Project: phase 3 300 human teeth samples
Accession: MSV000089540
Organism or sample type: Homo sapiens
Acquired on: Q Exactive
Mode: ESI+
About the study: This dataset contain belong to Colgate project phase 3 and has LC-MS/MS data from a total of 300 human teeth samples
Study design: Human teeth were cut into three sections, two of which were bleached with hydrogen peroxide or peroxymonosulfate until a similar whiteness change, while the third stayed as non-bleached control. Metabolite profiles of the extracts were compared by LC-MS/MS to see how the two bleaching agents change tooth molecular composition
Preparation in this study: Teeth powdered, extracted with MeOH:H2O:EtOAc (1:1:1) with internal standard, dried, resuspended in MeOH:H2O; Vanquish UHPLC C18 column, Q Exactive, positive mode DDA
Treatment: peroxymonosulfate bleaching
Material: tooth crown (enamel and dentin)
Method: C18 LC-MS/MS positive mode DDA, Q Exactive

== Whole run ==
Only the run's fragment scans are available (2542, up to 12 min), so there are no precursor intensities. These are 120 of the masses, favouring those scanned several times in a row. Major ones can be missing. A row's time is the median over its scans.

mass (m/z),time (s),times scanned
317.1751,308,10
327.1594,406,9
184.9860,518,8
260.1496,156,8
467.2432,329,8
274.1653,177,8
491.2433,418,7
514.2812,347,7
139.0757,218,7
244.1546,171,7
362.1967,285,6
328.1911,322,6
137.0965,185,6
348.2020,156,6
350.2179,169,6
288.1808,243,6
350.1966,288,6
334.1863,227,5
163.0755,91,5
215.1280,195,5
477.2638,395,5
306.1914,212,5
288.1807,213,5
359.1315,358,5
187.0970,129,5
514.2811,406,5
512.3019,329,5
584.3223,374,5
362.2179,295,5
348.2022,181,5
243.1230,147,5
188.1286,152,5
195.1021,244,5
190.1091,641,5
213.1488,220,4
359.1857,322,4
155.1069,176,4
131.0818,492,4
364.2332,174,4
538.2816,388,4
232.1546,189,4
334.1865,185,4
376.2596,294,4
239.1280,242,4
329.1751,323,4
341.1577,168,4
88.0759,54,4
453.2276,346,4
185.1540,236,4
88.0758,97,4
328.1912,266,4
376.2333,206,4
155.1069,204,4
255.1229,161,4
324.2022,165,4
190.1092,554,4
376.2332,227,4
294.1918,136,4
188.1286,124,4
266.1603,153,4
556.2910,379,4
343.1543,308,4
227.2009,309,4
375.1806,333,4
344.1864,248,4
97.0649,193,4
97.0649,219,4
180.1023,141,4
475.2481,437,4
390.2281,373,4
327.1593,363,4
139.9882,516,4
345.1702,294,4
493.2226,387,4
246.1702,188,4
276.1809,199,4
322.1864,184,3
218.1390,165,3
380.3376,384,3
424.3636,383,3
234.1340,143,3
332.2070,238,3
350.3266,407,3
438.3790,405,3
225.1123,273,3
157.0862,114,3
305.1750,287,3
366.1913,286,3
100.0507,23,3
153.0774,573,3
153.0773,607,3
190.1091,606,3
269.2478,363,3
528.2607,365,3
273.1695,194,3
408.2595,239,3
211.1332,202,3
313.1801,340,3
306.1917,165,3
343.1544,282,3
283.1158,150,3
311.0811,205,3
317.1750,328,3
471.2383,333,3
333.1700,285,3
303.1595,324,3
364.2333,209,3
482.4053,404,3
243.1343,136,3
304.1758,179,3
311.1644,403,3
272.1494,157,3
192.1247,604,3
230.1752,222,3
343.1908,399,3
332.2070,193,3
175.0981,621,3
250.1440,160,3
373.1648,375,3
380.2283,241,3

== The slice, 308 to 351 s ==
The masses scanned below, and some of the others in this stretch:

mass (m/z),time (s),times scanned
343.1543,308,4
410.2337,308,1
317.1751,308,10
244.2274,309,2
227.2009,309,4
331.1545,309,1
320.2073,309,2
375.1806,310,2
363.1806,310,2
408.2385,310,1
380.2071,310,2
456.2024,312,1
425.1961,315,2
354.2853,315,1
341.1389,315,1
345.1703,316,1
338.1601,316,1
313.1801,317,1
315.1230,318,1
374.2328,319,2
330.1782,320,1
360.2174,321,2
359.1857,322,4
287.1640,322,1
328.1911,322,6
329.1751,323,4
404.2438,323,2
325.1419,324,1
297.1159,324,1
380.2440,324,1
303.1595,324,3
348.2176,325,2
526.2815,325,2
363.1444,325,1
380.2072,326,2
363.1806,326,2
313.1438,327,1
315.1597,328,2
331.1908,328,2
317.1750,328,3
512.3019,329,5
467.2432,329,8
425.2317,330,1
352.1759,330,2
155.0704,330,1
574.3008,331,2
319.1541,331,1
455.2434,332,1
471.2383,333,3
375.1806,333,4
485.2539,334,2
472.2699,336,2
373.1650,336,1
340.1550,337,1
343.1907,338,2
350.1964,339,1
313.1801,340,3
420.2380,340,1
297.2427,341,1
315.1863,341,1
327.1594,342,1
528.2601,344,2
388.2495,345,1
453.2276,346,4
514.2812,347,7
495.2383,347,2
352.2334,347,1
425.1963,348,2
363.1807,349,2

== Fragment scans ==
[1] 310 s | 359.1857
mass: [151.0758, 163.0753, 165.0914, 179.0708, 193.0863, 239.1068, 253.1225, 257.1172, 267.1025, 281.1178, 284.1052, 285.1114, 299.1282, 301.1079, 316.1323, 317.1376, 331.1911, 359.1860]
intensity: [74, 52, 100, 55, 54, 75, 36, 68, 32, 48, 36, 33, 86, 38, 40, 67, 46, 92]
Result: Composition C21H27O5+; not identified further. (p = 1.00).
Fragment ions: 359.1860: C21H27O5+ (precursor) | 331.1911: C20H27O4+ loss of CO | 317.1376: C18H21O5+ loss of C3H6 | 316.1323: C18H20O5+• | 301.1079: C17H17O5+ loss of C4H10 | 299.1282: C18H19O4+ loss of C3H8O | 285.1114: C17H17O4+ loss of C4H10O | 284.1052: C17H16O4+• | 281.1178: C18H17O3+ | 257.1172: C16H17O3+ loss of C5H10O2 | 253.1225: C17H17O2+ loss of C4H10O3 | 239.1068: C16H15O2+ loss of C5H12O3 | 193.0863: C11H13O3+ loss of C10H14O2 | 179.0708: C10H11O3+ loss of C11H16O2 | 165.0914: C10H13O2+ loss of C11H14O3 | 163.0753: C10H11O2+ loss of C11H16O3 | 151.0758: C9H11O2+

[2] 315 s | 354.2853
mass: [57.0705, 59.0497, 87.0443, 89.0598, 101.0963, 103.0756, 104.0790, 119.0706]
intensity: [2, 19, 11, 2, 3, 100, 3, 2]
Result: Likely formula C17H36O6 ([M+NH4]+, ion C17H40NO6+). (p = 0.94). Likely class: Organooxygen compounds.
Chance of each structure for C17H36O6 [M+NH4]+: CCCCOCCOCCOCOCCOCCOCCCC 0.42 | other 0.58
Fragment ions: 103.0756: C5H11O2+ | 87.0443: C4H7O2+ | 59.0497: C3H7O+

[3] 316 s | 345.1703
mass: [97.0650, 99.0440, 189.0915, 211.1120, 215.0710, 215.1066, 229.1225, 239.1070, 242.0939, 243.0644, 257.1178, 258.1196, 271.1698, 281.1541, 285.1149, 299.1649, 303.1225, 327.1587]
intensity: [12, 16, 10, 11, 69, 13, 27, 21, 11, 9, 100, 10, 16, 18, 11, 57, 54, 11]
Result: Composition C20H25O5+; not identified further. (p = 1.00).
Fragment ions: 327.1587: C20H23O4+ loss of H2O | 303.1225: C17H19O5+ loss of C3H6 | 299.1649: C19H23O3+ loss of CH2O2 | 281.1541: C19H21O2+ loss of CH2O2 + H2O | 271.1698: C18H23O2+ loss of C2H2O3 | 257.1178: C16H17O3+ loss of C4H8O2 | 242.0939: C15H14O3+• | 239.1070: C16H15O2+ loss of C4H10O3 | 229.1225: C15H17O2+ loss of C5H8O3 | 215.1066: C14H15O2+ loss of C6H10O3 | 215.0710: C13H11O3+ loss of C7H14O2 | 211.1120: C15H15O+ loss of C5H10O4 | 189.0915: C12H13O2+ loss of C8H12O3 | 99.0440: C5H7O2+ | 97.0650: C6H9O+

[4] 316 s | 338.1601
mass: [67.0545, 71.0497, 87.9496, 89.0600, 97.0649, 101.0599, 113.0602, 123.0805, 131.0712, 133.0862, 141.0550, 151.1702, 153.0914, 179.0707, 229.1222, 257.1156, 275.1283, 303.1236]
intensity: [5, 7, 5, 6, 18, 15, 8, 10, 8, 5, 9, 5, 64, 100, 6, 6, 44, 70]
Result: Likely formula C17H20O6 ([M+NH4]+, ion C17H24NO6+). (p = 0.98).
Fragment ions: 303.1236: C17H19O5+ loss of H2O + NH3 | 275.1283: C16H19O4+ loss of CH5NO2 | 229.1222: C15H17O2+ loss of C2H7NO4 | 179.0707: C10H11O3+ loss of C7H13NO3 | 153.0914: C9H13O2+ loss of C8H11NO4 | 141.0550: C7H9O3+ loss of C10H15NO3 | 133.0862: C6H13O3+ | 131.0712: C6H11O3+ | 113.0602: C6H9O2+ | 101.0599: C5H9O2+ | 97.0649: C6H9O+ | 89.0600: C4H9O2+ | 71.0497: C4H7O+ | 67.0545: C5H7+

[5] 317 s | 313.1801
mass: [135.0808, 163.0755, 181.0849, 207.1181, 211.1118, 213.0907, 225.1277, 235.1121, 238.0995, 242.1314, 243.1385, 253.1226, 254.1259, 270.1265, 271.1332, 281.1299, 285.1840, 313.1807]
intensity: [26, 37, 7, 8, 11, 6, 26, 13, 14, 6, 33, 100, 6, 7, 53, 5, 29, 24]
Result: Likely formula C20H24O3 ([M+H]+, ion C20H25O3+). (p = 0.95). Likely class: Prenol lipids.
Fragment ions: 313.1807: C20H25O3+ (precursor) | 271.1332: C17H19O3+ loss of C3H6 | 253.1226: C17H17O2+ loss of C3H8O | 243.1385: C16H19O2+ loss of C4H6O | 238.0995: C16H14O2+• | 235.1121: C17H15O+ | 225.1277: C16H17O+ loss of C4H8O2 | 213.0907: C14H13O2+ loss of C6H12O | 211.1118: C15H15O+ loss of C5H10O2 | 207.1181: C16H15+ loss of C4H10O3 | 163.0755: C10H11O2+ loss of C10H14O | 135.0808: C9H11O+ loss of C11H14O2

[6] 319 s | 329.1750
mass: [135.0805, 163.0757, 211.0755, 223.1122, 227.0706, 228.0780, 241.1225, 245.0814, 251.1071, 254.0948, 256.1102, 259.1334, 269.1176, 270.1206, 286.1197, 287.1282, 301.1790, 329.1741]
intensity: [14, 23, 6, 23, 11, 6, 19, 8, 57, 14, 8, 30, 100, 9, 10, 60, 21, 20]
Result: Composition C20H25O4+; not identified further. (p = 1.00).
Fragment ions: 329.1741: C20H25O4+ (precursor) | 301.1790: C19H25O3+ loss of CO | 287.1282: C17H19O4+ loss of C3H6 | 269.1176: C17H17O3+ loss of C3H8O | 259.1334: C16H19O3+ loss of C4H6O | 254.0948: C16H14O3+• | 251.1071: C17H15O2+ | 245.0814: C14H13O4+ loss of C6H12 | 241.1225: C16H17O2+ loss of C4H8O2 | 227.0706: C14H11O3+ loss of C6H14O | 223.1122: C16H15O+ loss of C4H10O3 | 211.0755: C14H11O2+ loss of C6H14O2 | 163.0757: C10H11O2+ loss of C10H14O2 | 135.0805: C9H11O+ loss of C11H14O3

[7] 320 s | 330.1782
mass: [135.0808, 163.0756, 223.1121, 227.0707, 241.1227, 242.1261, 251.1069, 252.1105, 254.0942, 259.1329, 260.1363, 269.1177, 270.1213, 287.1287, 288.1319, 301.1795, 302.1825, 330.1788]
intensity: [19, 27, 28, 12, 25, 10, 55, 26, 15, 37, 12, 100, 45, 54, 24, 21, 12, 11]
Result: Likely formula C20H24O4 ([M+H]+, ion C20H25O4+). What was isolated is the M+1 isotope of that ion. (p = 0.86)

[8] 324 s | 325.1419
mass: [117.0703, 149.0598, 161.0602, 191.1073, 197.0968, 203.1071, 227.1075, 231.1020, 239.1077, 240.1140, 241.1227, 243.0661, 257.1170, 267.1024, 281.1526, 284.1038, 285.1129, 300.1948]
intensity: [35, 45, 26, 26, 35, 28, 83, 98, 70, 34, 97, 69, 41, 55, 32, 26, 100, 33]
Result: Composition C18H22NaO4+; not identified further. Another ion of the same compound would help confirm this. (p = 0.96).
Fragment ions: 284.1038: C15H17NaO4+• | 281.1526: C17H22NaO2+ loss of CO2 | 257.1170: C16H17O3+ loss of C2H5NaO | 241.1227: C16H17O2+ loss of C2H5NaO2 | 239.1077: C16H15O2+ | 231.1020: C14H15O3+ loss of C4H7NaO | 227.1075: C15H15O2+ loss of C3H7NaO2 | 203.1071: C13H15O2+ loss of C5H7NaO2 | 197.0968: C14H13O+ loss of C4H9NaO3 | 191.1073: C12H15O2+ loss of C6H7NaO2 | 161.0602: C10H9O2+ loss of C8H13NaO2 | 149.0598: C9H9O2+ loss of C9H13NaO2 | 117.0703: C9H9+

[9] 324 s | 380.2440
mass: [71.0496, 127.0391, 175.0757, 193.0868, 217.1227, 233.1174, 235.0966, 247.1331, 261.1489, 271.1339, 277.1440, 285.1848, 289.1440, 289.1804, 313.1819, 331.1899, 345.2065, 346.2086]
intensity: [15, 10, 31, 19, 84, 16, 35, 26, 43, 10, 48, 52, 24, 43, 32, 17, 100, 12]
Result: Likely formula C21H30O5 ([M+NH4]+, ion C21H34NO5+). (p = 0.95).
Fragment ions: 345.2065: C21H29O4+ loss of H2O + NH3 | 331.1899: C20H27O4+ | 313.1819: C20H25O3+ | 289.1804: C18H25O3+ loss of C3H9NO2 | 285.1848: C19H25O2+ | 277.1440: C16H21O4+ loss of C5H13NO | 261.1489: C16H21O3+ loss of C5H13NO2 | 247.1331: C15H19O3+ loss of C6H15NO2 | 235.0966: C13H15O4+ loss of C8H19NO | 233.1174: C14H17O3+ loss of C7H17NO2 | 217.1227: C14H17O2+ loss of C7H17NO3 | 193.0868: C11H13O3+ loss of C10H21NO2 | 175.0757: C11H11O2+ | 127.0391: C6H7O3+ | 71.0496: C4H7O+

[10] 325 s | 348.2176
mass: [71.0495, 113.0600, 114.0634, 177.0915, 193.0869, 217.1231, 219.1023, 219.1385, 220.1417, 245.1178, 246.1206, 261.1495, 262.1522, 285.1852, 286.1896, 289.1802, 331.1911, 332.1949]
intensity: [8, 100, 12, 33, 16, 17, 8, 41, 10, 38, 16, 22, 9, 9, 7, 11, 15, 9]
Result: Likely formula C20H26O4 ([M+NH4]+, ion C20H30NO4+). (p = 0.99).
Fragment ions: 331.1911: C20H27O4+ loss of NH3 | 289.1802: C18H25O3+ loss of C2H5NO | 285.1852: C19H25O2+ loss of CH5NO2 | 261.1495: C16H21O3+ loss of C4H9NO | 245.1178: C15H17O3+ loss of C5H13NO | 219.1385: C14H19O2+ loss of C6H11NO2 | 219.1023: C13H15O3+ loss of C7H15NO | 217.1231: C14H17O2+ loss of C6H13NO2 | 193.0869: C11H13O3+ loss of C9H17NO | 177.0915: C11H13O2+ loss of C9H17NO2 | 113.0600: C6H9O2+ | 71.0495: C4H7O+

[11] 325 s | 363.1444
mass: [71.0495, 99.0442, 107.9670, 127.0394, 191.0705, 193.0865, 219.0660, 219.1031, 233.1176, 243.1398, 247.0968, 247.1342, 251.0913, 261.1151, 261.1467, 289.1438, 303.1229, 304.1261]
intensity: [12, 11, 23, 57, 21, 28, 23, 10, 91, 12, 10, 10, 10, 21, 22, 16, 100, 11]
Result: Likely formula C19H22O7 ([M+H]+, ion C19H23O7+). (p = 0.96).
Fragment ions: 303.1229: C17H19O5+ loss of C2H4O2 | 289.1438: C17H21O4+ loss of C2H2O3 | 251.0913: C13H15O5+ loss of C6H8O2 | 247.1342: C15H19O3+ loss of C4H4O4 | 247.0968: C14H15O4+ loss of C5H8O3 | 243.1398: C16H19O2+ loss of C3H4O5 | 233.1176: C14H17O3+ loss of C5H6O4 | 219.1031: C13H15O3+ loss of C6H8O4 | 219.0660: C12H11O4+ loss of C7H12O3 | 193.0865: C11H13O3+ loss of C8H10O4 | 191.0705: C11H11O3+ loss of C8H12O4 | 127.0394: C6H7O3+ | 99.0442: C5H7O2+ | 71.0495: C4H7O+

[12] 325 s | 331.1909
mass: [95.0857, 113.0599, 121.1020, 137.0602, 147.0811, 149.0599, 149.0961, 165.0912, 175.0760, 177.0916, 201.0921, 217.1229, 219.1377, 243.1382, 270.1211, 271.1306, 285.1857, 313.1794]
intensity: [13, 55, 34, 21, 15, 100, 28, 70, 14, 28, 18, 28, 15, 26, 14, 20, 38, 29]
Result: Appears at about the same time as scan 10, and together they fit one molecule, C20H26O4, as [M+NH4]+ there and [M+H]+ here. That would make the ion C20H27O4+.
Fragment ions: 313.1794: C20H25O3+ loss of H2O | 285.1857: C19H25O2+ loss of CH2O2 | 243.1382: C16H19O2+ loss of C4H8O2 | 219.1377: C14H19O2+ loss of C6H8O2 | 217.1229: C14H17O2+ loss of C6H10O2 | 201.0921: C13H13O2+ loss of C7H14O2 | 177.0916: C11H13O2+ loss of C9H14O2 | 175.0760: C11H11O2+ loss of C9H16O2 | 165.0912: C10H13O2+ loss of C10H14O2 | 149.0961: C10H13O+ loss of C10H14O3 | 149.0599: C9H9O2+ loss of C11H18O2 | 147.0811: C10H11O+ loss of C10H16O3 | 137.0602: C8H9O2+ loss of C12H18O2 | 121.1020: C9H13+ | 113.0599: C6H9O2+ | 95.0857: C7H11+

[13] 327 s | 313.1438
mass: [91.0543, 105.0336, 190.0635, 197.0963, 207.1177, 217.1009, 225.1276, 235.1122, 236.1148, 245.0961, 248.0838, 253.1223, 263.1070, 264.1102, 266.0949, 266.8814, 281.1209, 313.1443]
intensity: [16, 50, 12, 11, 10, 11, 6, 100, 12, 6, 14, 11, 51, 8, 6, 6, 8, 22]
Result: Composition C19H21O4+; not identified further. (p = 1.00).
Fragment ions: 313.1443: C19H21O4+ (precursor) | 263.1070: C18H15O2+ | 253.1223: C17H17O2+ loss of C2H4O2 | 248.0838: C17H12O2+• | 245.0961: C18H13O+ | 235.1122: C17H15O+ loss of C2H6O3 | 225.1276: C16H17O+ loss of C3H4O3 | 217.1009: C17H13+ | 207.1177: C16H15+ loss of C3H6O4 | 197.0963: C14H13O+ loss of C5H8O3 | 190.0635: C11H10O3+• | 105.0336: C7H5O+ | 91.0543: C7H7+

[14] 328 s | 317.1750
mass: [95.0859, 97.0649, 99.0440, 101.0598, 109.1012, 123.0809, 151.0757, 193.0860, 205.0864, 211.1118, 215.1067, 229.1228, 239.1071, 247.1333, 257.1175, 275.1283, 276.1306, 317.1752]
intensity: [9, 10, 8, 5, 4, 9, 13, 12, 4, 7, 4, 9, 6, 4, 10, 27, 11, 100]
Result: Likely formula C19H24O4 ([M+H]+, ion C19H25O4+). (p = 0.97).
Fragment ions: 317.1752: C19H25O4+ (precursor) | 275.1283: C16H19O4+ loss of C3H6 | 257.1175: C16H17O3+ loss of C3H8O | 247.1333: C15H19O3+ loss of C4H6O | 239.1071: C16H15O2+ | 229.1228: C15H17O2+ loss of C4H8O2 | 215.1067: C14H15O2+ loss of C5H10O2 | 211.1118: C15H15O+ loss of C4H10O3 | 205.0864: C12H13O3+ loss of C7H12O | 193.0860: C11H13O3+ loss of C8H12O | 151.0757: C9H11O2+ loss of C10H14O2 | 109.1012: C8H13+ | 101.0598: C5H9O2+ | 99.0440: C5H7O2+ | 97.0649: C6H9O+ | 95.0859: C7H11+

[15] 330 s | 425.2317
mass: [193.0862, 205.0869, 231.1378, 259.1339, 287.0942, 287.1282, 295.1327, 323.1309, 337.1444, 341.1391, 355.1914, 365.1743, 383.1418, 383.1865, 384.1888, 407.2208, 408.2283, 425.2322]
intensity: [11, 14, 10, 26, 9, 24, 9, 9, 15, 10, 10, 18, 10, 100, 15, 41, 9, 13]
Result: Tentative composition C26H33O5+. (p = 0.84).
Fragment ions: 425.2322: C26H33O5+ (precursor) | 407.2208: C26H31O4+ loss of H2O | 383.1865: C23H27O5+ loss of C3H6 | 365.1743: C23H25O4+ loss of C3H8O | 355.1914: C22H27O4+ loss of C4H6O | 341.1391: C20H21O5+ loss of C6H12 | 337.1444: C21H21O4+ loss of C5H12O | 295.1327: C19H19O3+ loss of C7H14O2 | 287.1282: C17H19O4+ loss of C9H14O | 259.1339: C16H19O3+ loss of C10H14O2 | 231.1378: C15H19O2+ loss of C11H14O3 | 205.0869: C12H13O3+ | 193.0862: C11H13O3+

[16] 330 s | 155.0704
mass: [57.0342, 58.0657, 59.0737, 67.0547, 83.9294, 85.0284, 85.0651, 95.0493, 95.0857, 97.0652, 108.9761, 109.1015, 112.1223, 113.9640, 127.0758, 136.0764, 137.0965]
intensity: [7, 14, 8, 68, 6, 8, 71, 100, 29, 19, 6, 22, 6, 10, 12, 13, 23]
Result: Composition C8H11O3+; not identified further. (p = 1.00).
Fragment ions: 127.0758: C7H11O2+ loss of CO | 97.0652: C6H9O+ loss of C2H2O2 | 95.0493: C6H7O+ loss of C2H4O2 | 85.0651: C5H9O+ loss of C3H2O2 | 85.0284: C4H5O2+ loss of C4H6O | 67.0547: C5H7+ loss of C3H4O3 | 57.0342: C3H5O+ loss of C5H6O2

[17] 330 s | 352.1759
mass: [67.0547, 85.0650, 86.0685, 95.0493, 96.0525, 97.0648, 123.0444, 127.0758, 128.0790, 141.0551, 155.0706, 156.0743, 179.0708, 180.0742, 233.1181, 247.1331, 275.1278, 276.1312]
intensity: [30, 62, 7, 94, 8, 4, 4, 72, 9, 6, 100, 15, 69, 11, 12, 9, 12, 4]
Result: Likely formula C18H22O6 ([M+NH4]+, ion C18H26NO6+). (p = 0.97).
Fragment ions: 275.1278: C16H19O4+ loss of C2H7NO2 | 247.1331: C15H19O3+ loss of C3H7NO3 | 233.1181: C14H17O3+ loss of C4H9NO3 | 179.0708: C10H11O3+ loss of C8H15NO3 | 155.0706: C8H11O3+ loss of C10H15NO3 | 141.0551: C7H9O3+ | 127.0758: C7H11O2+ | 123.0444: C7H7O2+ | 97.0648: C6H9O+ | 95.0493: C6H7O+ | 85.0650: C5H9O+ | 67.0547: C5H7+

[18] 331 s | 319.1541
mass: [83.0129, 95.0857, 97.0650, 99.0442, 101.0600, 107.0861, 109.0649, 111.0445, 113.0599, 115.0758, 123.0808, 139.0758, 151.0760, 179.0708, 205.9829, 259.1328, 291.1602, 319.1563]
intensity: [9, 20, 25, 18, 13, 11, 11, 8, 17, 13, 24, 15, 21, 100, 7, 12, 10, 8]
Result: Composition C18H23O5+; not identified further. Possibly formed in the source. (p = 0.96).
Fragment ions: 319.1563: C18H23O5+ (precursor) | 291.1602: C17H23O4+ loss of CO | 259.1328: C16H19O3+ loss of C2H4O2 | 179.0708: C10H11O3+ loss of C8H12O2 | 151.0760: C9H11O2+ loss of C9H12O3 | 139.0758: C8H11O2+ loss of C10H12O3 | 115.0758: C6H11O2+ | 113.0599: C6H9O2+ | 111.0445: C6H7O2+ | 109.0649: C7H9O+ | 107.0861: C8H11+ | 101.0600: C5H9O2+ | 99.0442: C5H7O2+ | 97.0650: C6H9O+ | 95.0857: C7H11+ | 83.0129: C4H3O2+

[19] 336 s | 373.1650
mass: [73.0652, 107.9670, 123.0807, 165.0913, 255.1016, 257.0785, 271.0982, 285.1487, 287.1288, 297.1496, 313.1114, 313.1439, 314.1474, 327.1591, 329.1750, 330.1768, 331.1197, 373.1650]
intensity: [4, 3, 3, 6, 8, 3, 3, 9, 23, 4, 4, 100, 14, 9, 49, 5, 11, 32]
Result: Tentative composition C21H25O6+. (p = 0.80).
Fragment ions: 373.1650: C21H25O6+ (precursor) | 331.1197: C18H19O6+ loss of C3H6 | 329.1750: C20H25O4+ loss of CO2 | 327.1591: C20H23O4+ loss of CH2O2 | 313.1439: C19H21O4+ loss of C2H4O2 | 287.1288: C17H19O4+ loss of C4H6O2 | 285.1487: C18H21O3+ loss of C3H4O3 | 255.1016: C16H15O3+ loss of C5H10O3 | 165.0913: C10H13O2+ | 73.0652: C4H9O+

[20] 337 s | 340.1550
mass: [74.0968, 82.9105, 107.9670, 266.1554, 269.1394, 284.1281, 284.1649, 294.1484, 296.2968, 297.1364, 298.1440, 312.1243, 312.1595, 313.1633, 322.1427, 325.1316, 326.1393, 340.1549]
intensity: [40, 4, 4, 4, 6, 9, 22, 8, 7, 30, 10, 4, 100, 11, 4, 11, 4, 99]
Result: Composition C20H22NO4+; not identified further. (p = 0.99).
Fragment ions: 340.1549: C20H22NO4+ (precursor) | 326.1393: C19H20NO4+ loss of CH2 | 325.1316: C19H19NO4+• | 312.1595: C19H22NO3+ loss of CO | 312.1243: C18H18NO4+ loss of C2H4 | 298.1440: C18H20NO3+ loss of C2H2O | 297.1364: C18H19NO3+• | 294.1484: C19H20NO2+ loss of CH2O2 | 284.1649: C18H22NO2+ loss of C2O2 | 284.1281: C17H18NO3+ loss of C3H4O | 266.1554: C18H20NO+ loss of C2H2O3 | 74.0968: C4H12N+

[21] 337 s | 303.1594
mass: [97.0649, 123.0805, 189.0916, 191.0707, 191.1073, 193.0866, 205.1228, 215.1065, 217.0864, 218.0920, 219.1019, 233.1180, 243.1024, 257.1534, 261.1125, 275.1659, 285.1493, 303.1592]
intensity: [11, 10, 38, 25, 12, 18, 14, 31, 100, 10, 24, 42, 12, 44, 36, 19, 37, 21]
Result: Composition C18H23O4+; not identified further. (p = 1.00).
Fragment ions: 303.1592: C18H23O4+ (precursor) | 285.1493: C18H21O3+ loss of H2O | 275.1659: C17H23O3+ loss of CO | 261.1125: C15H17O4+ loss of C3H6 | 257.1534: C17H21O2+ loss of CH2O2 | 243.1024: C15H15O3+ loss of C3H8O | 233.1180: C14H17O3+ loss of C4H6O | 219.1019: C13H15O3+ loss of C5H8O | 217.0864: C13H13O3+ loss of C5H10O | 215.1065: C14H15O2+ loss of C4H8O2 | 205.1228: C13H17O2+ loss of C5H6O2 | 193.0866: C11H13O3+ loss of C7H10O | 191.1073: C12H15O2+ loss of C6H8O2 | 191.0707: C11H11O3+ loss of C7H12O | 189.0916: C12H13O2+ loss of C6H10O2 | 97.0649: C6H9O+

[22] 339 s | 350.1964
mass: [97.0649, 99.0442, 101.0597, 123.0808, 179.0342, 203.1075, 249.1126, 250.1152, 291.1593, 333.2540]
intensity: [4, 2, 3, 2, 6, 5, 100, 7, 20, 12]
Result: Likely formula C19H24O5 ([M+NH4]+, ion C19H28NO5+). (p = 0.93). Likely class: Coumarins and derivatives.
Fragment ions: 291.1593: C17H23O4+ loss of C2H5NO | 249.1126: C14H17O4+ loss of C5H11NO | 203.1075: C13H15O2+ loss of C6H13NO3 | 179.0342: C9H7O4+ loss of C10H21NO

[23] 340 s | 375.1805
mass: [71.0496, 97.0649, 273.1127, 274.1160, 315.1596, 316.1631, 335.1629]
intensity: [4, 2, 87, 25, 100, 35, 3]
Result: Likely formula C21H26O6 ([M+H]+, ion C21H27O6+). (p = 0.99).
Fragment ions: 315.1596: C19H23O4+ loss of C2H4O2 | 273.1127: C16H17O4+ loss of C5H10O2 | 71.0496: C4H7O+

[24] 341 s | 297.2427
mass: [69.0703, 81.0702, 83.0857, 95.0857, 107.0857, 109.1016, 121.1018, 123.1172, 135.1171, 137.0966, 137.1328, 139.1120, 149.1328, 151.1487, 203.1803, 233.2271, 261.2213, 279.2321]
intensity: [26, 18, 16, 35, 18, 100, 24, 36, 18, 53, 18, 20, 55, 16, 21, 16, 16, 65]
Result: Composition C18H33O3+; not identified further. (p = 1.00).
Fragment ions: 279.2321: C18H31O2+ loss of H2O | 261.2213: C18H29O+ loss of 2 H2O | 233.2271: C17H29+ loss of CH2O2 + H2O | 203.1803: C15H23+ | 151.1487: C11H19+ loss of C7H14O3 | 149.1328: C11H17+ loss of C7H16O3 | 139.1120: C9H15O+ loss of C9H18O2 | 137.1328: C10H17+ loss of C8H16O3 | 137.0966: C9H13O+ loss of C9H20O2 | 135.1171: C10H15+ loss of C8H18O3 | 123.1172: C9H15+ loss of C9H18O3 | 121.1018: C9H13+ loss of C9H20O3 | 109.1016: C8H13+ loss of C10H20O3 | 107.0857: C8H11+ loss of C10H22O3 | 95.0857: C7H11+ | 83.0857: C6H11+ | 81.0702: C6H9+ | 69.0703: C5H9+

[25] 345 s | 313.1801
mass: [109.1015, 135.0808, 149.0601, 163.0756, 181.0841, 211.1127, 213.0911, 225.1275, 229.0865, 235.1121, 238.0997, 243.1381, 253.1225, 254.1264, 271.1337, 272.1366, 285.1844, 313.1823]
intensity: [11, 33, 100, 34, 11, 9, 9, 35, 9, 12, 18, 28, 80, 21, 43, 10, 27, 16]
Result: Likely formula C20H24O3 ([M+H]+, ion C20H25O3+). (p = 0.92).
Fragment ions: 313.1823: C20H25O3+ (precursor) | 285.1844: C19H25O2+ loss of CO | 271.1337: C17H19O3+ loss of C3H6 | 253.1225: C17H17O2+ loss of C3H8O | 243.1381: C16H19O2+ loss of C4H6O | 238.0997: C16H14O2+• | 235.1121: C17H15O+ | 229.0865: C14H13O3+ loss of C6H12 | 225.1275: C16H17O+ loss of C4H8O2 | 213.0911: C14H13O2+ loss of C6H12O | 211.1127: C15H15O+ loss of C5H10O2 | 163.0756: C10H11O2+ loss of C10H14O | 149.0601: C9H9O2+ loss of C11H16O | 135.0808: C9H11O+ loss of C11H14O2 | 109.1015: C8H13+

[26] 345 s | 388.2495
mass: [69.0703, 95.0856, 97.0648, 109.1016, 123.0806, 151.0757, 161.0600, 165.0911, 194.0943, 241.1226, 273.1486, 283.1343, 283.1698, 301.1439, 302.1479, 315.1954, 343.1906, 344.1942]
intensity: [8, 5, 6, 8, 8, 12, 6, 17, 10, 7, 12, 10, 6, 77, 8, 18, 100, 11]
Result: Neutral losses: C2H7N to 343.1906. Tentative formulas, best first: C23H34NO4+, score 0.71. If C23H34NO4+: fragment formulas: 343.1906 C21H27O4+, 315.1954 C20H27O3+, 301.1439 C18H21O4+, 283.1698 C19H23O2+, 273.1486 C17H21O3+, 241.1226 C16H17O2+, 165.0911 C10H13O2+, 161.0600 C10H9O2+, 151.0757 C9H11O2+, 109.1016 C8H13+, 97.0648 C6H9O+, 95.0856 C7H11+, 69.0703 C5H9+.

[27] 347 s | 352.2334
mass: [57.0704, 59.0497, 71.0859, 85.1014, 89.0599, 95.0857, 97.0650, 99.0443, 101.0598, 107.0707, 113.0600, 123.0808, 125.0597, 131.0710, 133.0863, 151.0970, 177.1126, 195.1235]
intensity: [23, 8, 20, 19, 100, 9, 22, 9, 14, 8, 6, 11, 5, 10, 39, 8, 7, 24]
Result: Likely formula C16H30O7 ([M+NH4]+, ion C16H34NO7+). (p = 0.96). Likely class: Organooxygen compounds.
Fragment ions: 195.1235: C8H19O5+ loss of C8H15NO2 | 177.1126: C8H17O4+ loss of C8H17NO3 | 151.0970: C6H15O4+ | 133.0863: C6H13O3+ | 131.0710: C6H11O3+ | 125.0597: C7H9O2+ | 113.0600: C6H9O2+ | 107.0707: C4H11O3+ | 101.0598: C5H9O2+ | 99.0443: C5H7O2+ | 97.0650: C6H9O+ | 95.0857: C7H11+ | 89.0599: C4H9O2+ | 85.1014: C6H13+ | 71.0859: C5H11+ | 59.0497: C3H7O+ | 57.0704: C4H9+

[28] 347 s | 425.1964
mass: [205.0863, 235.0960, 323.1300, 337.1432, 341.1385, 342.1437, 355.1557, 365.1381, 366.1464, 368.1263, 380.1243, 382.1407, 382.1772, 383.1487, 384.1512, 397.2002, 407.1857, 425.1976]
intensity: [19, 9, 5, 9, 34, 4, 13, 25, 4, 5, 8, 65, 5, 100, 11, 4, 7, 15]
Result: Tentative composition C25H29O6+. (p = 0.55).
Fragment ions: 425.1976: C25H29O6+ (precursor) | 407.1857: C25H27O5+ loss of H2O | 397.2002: C24H29O5+ loss of CO | 383.1487: C22H23O6+ loss of C3H6 | 382.1407: C22H22O6+• | 365.1381: C22H21O5+ loss of C3H8O | 355.1557: C21H23O5+ loss of C4H6O | 341.1385: C20H21O5+ loss of C5H8O | 337.1432: C21H21O4+ loss of C4H8O2 | 323.1300: C20H19O4+ loss of C5H10O2 | 235.0960: C13H15O4+ loss of C12H14O2 | 205.0863: C12H13O3+

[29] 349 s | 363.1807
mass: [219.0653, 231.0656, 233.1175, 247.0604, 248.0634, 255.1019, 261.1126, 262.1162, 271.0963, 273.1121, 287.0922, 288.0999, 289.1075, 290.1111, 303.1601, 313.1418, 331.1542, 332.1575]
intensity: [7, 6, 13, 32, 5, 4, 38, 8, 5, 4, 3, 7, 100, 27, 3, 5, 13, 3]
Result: Likely formula C20H26O6 ([M+H]+, ion C20H27O6+). (p = 0.95).
Fragment ions: 331.1542: C19H23O5+ loss of CH4O | 289.1075: C16H17O5+ loss of C4H10O | 273.1121: C16H17O4+ loss of C4H10O2 | 261.1126: C15H17O4+ loss of C5H10O2 | 247.0604: C13H11O5+ loss of C7H16O | 233.1175: C14H17O3+ loss of C6H10O3 | 231.0656: C13H11O4+ loss of C7H16O2 | 219.0653: C12H11O4+ loss of C8H16O2

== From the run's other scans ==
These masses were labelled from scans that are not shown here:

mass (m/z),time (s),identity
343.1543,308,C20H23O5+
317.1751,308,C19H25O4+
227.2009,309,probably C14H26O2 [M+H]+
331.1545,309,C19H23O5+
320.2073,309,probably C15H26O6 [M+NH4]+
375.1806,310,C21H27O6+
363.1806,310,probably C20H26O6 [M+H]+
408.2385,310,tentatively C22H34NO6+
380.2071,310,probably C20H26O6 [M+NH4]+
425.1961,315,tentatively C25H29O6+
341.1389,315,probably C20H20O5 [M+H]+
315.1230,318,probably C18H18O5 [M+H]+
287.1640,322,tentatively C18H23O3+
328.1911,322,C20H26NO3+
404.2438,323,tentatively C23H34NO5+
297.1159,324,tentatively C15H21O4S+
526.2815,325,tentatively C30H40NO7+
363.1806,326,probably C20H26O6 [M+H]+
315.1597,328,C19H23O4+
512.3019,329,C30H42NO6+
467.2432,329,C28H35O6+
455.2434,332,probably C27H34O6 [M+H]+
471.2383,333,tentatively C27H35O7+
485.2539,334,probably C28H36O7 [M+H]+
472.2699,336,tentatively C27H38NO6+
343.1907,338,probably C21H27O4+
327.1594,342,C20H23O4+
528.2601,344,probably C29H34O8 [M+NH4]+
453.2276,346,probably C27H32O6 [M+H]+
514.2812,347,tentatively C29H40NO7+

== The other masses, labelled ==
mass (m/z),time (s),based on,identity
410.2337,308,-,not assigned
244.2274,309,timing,probably [M+NH4]+ of the molecule that gives 227.2009 (C14H26O2)
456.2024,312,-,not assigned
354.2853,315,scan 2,probably C17H36O6 [M+NH4]+
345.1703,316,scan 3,C20H25O5+
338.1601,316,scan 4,probably C17H20O6 [M+NH4]+
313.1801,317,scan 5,probably C20H24O3 [M+H]+
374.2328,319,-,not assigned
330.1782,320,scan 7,perhaps an isotope peak of C20H25O4+
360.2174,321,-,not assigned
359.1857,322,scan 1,C21H27O5+
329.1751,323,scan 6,C20H25O4+
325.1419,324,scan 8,probably C18H22NaO4+
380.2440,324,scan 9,probably C21H30O5 [M+NH4]+
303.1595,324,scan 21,C18H23O4+
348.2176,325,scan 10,probably C20H26O4 [M+NH4]+
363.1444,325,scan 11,probably C19H22O7 [M+H]+
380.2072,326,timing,probably [M+NH4]+ of the molecule that gives 363.1806 (C20H26O6)
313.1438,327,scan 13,C19H21O4+
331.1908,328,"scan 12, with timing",probably [M+H]+ of the molecule that gives 348.2176 (C20H26O4)
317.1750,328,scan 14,probably C19H24O4 [M+H]+
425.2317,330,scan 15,tentatively C26H33O5+
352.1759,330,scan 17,probably C18H22O6 [M+NH4]+
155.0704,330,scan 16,C8H11O3+
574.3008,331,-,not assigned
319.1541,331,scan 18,C18H23O5+
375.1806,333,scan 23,probably C21H26O6 [M+H]+
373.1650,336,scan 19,tentatively C21H25O6+
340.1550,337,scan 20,C20H22NO4+
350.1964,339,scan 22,probably C19H24O5 [M+NH4]+
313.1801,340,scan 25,probably C20H24O3 [M+H]+
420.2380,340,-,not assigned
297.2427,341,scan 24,C18H33O3+
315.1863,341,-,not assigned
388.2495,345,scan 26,not assigned
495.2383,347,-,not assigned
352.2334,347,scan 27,probably C16H30O7 [M+NH4]+
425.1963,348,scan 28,tentatively C25H29O6+
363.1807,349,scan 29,probably C20H26O6 [M+H]+

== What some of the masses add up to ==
- At 309 s, 2 masses probably come from one molecule, C14H26O2: 227.2009 [M+H]+ and 244.2274 [M+NH4]+.
- At 325 s, 2 masses probably come from one molecule, C20H26O4: 348.2176 [M+NH4]+ and 331.1908 [M+H]+.
- At 326 s, 2 masses probably come from one molecule, C20H26O6: 363.1806 [M+H]+ and 380.2072 [M+NH4]+.